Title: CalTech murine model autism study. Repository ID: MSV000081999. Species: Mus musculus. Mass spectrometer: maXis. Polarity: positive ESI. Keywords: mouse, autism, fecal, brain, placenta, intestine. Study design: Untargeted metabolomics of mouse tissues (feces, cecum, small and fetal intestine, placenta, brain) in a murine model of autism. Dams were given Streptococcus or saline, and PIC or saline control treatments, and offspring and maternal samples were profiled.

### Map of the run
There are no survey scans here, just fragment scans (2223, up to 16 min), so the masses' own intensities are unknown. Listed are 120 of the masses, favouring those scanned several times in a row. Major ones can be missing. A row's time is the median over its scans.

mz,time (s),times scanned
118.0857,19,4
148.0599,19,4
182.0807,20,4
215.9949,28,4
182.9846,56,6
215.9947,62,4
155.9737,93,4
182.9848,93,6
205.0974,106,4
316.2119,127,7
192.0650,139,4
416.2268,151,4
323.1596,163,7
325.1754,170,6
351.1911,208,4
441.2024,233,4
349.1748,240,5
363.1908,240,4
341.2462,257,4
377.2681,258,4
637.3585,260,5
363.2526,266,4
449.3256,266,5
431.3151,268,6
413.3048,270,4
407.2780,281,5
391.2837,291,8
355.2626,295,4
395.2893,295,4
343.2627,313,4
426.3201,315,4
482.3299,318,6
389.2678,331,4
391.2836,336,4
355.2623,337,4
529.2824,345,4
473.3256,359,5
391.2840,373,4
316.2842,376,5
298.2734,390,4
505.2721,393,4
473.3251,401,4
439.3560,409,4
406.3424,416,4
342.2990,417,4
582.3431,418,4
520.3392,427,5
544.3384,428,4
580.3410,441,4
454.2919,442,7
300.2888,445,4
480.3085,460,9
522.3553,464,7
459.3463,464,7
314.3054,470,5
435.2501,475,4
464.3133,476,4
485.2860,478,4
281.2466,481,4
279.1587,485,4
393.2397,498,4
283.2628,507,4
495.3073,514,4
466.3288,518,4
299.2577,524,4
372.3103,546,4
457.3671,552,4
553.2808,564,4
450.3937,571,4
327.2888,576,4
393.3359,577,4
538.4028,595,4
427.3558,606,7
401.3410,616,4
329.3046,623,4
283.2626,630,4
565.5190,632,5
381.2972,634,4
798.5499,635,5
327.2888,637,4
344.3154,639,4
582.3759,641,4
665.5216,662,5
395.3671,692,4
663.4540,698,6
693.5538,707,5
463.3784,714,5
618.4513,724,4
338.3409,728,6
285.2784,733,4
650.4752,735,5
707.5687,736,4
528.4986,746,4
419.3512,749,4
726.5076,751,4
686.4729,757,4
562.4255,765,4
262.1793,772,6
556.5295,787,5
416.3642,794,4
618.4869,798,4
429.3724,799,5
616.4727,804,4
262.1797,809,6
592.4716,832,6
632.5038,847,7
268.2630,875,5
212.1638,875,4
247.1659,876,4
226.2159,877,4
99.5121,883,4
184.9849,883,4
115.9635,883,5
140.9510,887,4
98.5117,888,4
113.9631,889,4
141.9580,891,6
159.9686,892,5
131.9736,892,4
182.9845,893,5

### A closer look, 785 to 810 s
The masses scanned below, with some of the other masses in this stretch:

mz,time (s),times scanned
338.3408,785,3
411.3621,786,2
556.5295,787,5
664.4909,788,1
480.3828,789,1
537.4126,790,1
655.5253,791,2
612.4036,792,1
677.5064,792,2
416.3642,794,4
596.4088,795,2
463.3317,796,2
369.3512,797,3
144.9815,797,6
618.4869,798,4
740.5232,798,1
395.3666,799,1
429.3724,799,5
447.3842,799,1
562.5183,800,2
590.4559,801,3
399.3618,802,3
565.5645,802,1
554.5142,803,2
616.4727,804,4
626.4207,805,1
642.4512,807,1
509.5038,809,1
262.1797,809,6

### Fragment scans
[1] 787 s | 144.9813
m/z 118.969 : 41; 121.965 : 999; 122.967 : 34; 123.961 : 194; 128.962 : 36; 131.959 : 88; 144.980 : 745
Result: Reads as inorganic or metal-containing ion. Confidence 0.80.

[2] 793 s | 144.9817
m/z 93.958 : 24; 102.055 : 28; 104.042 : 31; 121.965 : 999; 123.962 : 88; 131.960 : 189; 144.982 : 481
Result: Reads as inorganic or metal-containing ion. Confidence 0.80.

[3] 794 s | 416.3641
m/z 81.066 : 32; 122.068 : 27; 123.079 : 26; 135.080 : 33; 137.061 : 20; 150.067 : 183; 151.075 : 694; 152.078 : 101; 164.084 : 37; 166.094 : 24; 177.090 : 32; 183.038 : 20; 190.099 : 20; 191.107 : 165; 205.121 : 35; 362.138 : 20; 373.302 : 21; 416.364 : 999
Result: Low-mass fragments fit 151.075 C9H11O2+. Candidate ion formulas, none certain: C24H51NO2P+ 0.17. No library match.

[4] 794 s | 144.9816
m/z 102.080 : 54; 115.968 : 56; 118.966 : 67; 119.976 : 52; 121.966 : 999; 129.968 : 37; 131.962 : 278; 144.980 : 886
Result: Reads as inorganic or metal-containing ion. Confidence 0.80.

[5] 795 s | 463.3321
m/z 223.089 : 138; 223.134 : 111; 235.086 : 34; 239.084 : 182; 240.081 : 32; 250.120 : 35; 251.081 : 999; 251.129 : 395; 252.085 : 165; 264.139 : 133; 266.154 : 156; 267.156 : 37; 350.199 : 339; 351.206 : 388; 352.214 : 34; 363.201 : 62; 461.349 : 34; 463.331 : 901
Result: Ion C30H43N2O2+, likely [M+H]+ of C30H42N2O2; structure open. Confidence 0.92. Class: Anthracenes.
Fragment ions:
m/z 463.331 C30H43N2O2+ (precursor)
m/z 351.206 C22H27N2O2+
m/z 350.199 C22H26N2O2+•
m/z 266.154 C18H20NO+
m/z 251.129 C17H17NO+•
m/z 251.081 C15H11N2O2+
m/z 239.084 C19H11+
m/z 223.134 C16H17N+•
Ranked candidates for C30H42N2O2 [M+H]+:
1,4-bis(2-ethylhexylamino)anthracene-9,10-dione, CCCCC(CC)CNc1ccc(NCC(CC)CCCC)c2c1C(=O)c1ccccc1C2=O (0.12)
1,4-bis(octylamino)anthracene-9,10-dione, CCCCCCCCNc1ccc(NCCCCCCCC)c2c1C(=O)c1ccccc1C2=O (0.10)
something else (0.78)

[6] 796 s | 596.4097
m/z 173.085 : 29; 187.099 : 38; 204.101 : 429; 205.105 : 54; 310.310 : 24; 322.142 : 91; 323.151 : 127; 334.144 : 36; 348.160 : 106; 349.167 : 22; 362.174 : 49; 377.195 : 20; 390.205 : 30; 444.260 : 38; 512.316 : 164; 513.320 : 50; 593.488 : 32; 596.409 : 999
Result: Candidate ion formulas, none certain: C40H54NO3+ 0.33. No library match.

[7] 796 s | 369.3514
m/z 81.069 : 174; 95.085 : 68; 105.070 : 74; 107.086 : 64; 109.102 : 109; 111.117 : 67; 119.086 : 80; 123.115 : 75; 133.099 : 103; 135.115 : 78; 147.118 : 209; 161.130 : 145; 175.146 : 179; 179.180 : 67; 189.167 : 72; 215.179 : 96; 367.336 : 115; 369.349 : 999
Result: Composition C27H45+; not identified further.

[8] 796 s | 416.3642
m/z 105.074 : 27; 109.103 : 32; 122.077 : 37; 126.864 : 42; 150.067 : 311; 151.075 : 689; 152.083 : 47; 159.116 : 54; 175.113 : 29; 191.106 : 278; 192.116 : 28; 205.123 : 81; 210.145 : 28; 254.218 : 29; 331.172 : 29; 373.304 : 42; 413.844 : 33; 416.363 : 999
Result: Low-mass fragments fit 159.116 C12H15+. Candidate ion formulas, none certain: C24H51NO2P+ 0.16. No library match.

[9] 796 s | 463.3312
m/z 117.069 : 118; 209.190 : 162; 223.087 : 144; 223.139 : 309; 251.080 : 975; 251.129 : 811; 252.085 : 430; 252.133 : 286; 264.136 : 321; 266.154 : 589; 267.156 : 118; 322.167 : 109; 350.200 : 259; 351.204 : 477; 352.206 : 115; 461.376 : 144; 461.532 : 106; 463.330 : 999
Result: Tentative composition C30H43N2O2+. Confidence 0.81.
Fragment ions:
m/z 463.330 C30H43N2O2+ (precursor)
m/z 351.204 C22H27N2O2+
m/z 322.167 C20H22N2O2+•
m/z 266.154 C18H20NO+
m/z 264.136 C18H18NO+
m/z 251.129 C17H17NO+•
m/z 251.080 C15H11N2O2+
m/z 117.069 C9H9+

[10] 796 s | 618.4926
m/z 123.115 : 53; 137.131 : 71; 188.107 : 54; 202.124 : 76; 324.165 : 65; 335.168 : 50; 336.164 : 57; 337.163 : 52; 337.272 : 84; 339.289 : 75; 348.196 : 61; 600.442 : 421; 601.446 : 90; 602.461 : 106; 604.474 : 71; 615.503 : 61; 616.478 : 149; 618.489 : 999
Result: Formula: undetermined. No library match.

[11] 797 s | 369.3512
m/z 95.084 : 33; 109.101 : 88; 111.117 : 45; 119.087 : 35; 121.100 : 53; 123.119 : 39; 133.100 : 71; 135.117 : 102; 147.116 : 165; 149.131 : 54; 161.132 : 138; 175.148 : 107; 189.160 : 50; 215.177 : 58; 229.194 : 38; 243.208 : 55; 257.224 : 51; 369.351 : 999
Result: Composition C27H45+; not identified further. Confidence 1.00.
Fragment ions:
m/z 369.351 C27H45+ (precursor)
m/z 257.224 C19H29+
m/z 229.194 C17H25+
m/z 175.148 C13H19+
m/z 161.132 C12H17+
m/z 147.116 C11H15+
m/z 135.117 C10H15+
m/z 133.100 C10H13+
m/z 111.117 C8H15+
m/z 109.101 C8H13+
m/z 95.084 C7H11+

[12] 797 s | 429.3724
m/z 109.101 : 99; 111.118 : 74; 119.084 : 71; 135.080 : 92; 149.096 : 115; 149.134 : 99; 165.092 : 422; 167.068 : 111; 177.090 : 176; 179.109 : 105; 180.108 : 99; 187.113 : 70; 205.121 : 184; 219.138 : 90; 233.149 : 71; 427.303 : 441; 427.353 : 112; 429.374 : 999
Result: Tentative composition C29H49O2+.

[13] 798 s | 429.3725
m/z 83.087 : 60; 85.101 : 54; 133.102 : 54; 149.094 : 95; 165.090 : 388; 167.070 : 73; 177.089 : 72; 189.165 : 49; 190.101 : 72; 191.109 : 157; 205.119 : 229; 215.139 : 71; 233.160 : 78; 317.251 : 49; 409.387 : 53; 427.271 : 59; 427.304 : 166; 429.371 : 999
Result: Tentative composition C29H49O2+.

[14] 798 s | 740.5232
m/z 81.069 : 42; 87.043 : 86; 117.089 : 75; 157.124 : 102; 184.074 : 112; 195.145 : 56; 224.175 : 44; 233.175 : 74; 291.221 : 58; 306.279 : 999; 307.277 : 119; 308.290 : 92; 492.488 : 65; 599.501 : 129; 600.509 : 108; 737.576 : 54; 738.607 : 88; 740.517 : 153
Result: Tentative composition C41H75NO8P+. Confidence 0.85. Class: Glycerophospholipids.
Fragment ions:
m/z 740.517 C41H75NO8P+ (precursor)
m/z 600.509 C35H71NO4P+
m/z 599.501 C39H67O4+
m/z 306.279 C20H36NO+
m/z 233.175 C12H25O4+
m/z 87.043 C4H7O2+
m/z 81.069 C6H9+

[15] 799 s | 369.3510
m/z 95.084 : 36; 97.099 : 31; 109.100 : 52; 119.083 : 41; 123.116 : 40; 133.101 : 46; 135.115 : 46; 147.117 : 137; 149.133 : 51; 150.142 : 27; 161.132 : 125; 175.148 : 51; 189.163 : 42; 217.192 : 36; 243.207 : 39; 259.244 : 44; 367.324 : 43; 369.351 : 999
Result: Composition C27H45+; not identified further. Confidence 1.00. Class: Steroids and steroid derivatives.
Fragment ions:
m/z 369.351 C27H45+ (precursor)
m/z 189.163 C14H21+
m/z 175.148 C13H19+
m/z 161.132 C12H17+
m/z 149.133 C11H17+
m/z 147.117 C11H15+
m/z 133.101 C10H13+
m/z 123.116 C9H15+
m/z 109.100 C8H13+

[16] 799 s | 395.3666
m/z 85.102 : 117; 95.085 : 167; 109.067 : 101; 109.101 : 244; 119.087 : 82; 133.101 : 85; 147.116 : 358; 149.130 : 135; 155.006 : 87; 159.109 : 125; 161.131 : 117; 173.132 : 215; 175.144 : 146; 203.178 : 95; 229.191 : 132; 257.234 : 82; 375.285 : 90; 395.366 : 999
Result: Composition C29H47+; not identified further.

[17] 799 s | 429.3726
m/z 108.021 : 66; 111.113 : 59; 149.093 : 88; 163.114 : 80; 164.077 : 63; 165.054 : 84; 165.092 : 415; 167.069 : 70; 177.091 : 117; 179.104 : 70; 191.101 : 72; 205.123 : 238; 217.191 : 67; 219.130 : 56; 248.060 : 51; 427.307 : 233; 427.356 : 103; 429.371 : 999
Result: Tentative composition C29H49O2+.

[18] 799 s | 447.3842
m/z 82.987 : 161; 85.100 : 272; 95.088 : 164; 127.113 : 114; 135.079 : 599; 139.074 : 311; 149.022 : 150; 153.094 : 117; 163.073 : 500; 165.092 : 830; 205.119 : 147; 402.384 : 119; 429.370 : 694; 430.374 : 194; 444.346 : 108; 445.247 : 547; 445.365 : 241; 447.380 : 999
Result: Ion C29H51O3+, likely [M+H]+ of C29H50O3; structure open.

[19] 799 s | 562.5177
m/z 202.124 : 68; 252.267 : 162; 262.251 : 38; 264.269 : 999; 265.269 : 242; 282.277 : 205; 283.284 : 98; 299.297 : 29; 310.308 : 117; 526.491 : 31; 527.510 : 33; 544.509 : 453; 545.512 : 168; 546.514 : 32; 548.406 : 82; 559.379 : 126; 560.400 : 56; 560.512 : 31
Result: The fragments point to ceramide: Cer 18:1;O2/18:2, C36H67NO3, [M+H]+.
Fragment ions:
m/z 544.509 C36H66NO2+
m/z 310.308 C20H40NO+
m/z 252.267 C17H34N+

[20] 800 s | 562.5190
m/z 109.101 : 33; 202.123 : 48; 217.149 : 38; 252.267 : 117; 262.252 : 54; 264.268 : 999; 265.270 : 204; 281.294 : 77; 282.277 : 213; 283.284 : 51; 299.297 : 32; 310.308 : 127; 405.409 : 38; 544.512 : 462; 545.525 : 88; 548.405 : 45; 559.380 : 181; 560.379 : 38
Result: Cer 18:1;O2/18:2, C36H67NO3, [M+H]+; ceramide by its class-specific fragments.
Fragment ions:
m/z 282.277 C18H36NO+
m/z 264.268 C18H34N+
m/z 262.252 C18H32N+
m/z 252.267 C17H34N+
m/z 202.123 C13H16NO+

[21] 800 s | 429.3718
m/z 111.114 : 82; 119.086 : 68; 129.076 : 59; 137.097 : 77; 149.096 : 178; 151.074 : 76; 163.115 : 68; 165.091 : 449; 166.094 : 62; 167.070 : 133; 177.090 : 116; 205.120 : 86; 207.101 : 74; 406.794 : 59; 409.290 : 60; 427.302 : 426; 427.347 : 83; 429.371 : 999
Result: Composition C29H49O2+; not identified further.

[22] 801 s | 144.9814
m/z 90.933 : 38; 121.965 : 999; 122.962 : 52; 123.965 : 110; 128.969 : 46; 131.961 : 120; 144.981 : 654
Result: Reads as inorganic or metal-containing ion. Confidence 0.80.

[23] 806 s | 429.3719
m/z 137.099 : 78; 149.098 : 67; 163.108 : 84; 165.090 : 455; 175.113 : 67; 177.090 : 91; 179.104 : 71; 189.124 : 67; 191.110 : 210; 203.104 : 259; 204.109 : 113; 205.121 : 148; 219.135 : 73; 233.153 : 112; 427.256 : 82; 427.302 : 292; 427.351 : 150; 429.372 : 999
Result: Composition C29H49O2+; not identified further.

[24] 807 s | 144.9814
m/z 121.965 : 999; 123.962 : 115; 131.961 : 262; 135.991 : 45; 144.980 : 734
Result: Reads as inorganic or metal-containing ion. Confidence 0.80.

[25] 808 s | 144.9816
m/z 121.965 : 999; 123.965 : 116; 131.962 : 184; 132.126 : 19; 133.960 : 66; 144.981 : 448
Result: Reads as inorganic or metal-containing ion. Confidence 0.80.

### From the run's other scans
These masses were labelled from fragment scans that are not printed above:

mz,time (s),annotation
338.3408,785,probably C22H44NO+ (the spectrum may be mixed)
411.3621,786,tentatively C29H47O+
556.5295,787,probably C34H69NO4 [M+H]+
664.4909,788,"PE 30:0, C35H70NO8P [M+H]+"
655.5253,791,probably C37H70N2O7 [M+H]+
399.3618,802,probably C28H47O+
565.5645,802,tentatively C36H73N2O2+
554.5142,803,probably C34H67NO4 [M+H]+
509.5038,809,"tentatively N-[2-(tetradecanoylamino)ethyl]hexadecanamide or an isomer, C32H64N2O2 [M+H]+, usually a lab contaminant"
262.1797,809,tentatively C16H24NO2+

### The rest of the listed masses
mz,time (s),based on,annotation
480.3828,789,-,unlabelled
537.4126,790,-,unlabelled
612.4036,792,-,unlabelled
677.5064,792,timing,probably [M+Na]+ of the molecule that gives 655.5253 (C37H70N2O7)
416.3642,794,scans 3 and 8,unlabelled
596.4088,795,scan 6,unlabelled
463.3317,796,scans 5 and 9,probably C30H42N2O2 [M+H]+
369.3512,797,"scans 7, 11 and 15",probably C27H45+
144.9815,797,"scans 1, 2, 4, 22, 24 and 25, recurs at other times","probably an inorganic or metal-containing ion (perhaps background, or a peak's tail)"
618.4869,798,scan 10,unlabelled
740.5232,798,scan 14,tentatively C41H75NO8P+
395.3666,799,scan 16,probably C29H47+
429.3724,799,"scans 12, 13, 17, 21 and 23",tentatively C29H49O2+
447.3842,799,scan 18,probably C29H50O3 [M+H]+
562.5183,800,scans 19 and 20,"Cer 18:1;O2/18:2, C36H67NO3 [M+H]+"
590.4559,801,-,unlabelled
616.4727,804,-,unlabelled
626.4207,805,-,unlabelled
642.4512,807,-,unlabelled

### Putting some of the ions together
- At 791 s, 2 masses probably come from one molecule, C37H70N2O7: 655.5253 [M+H]+ and 677.5064 [M+Na]+.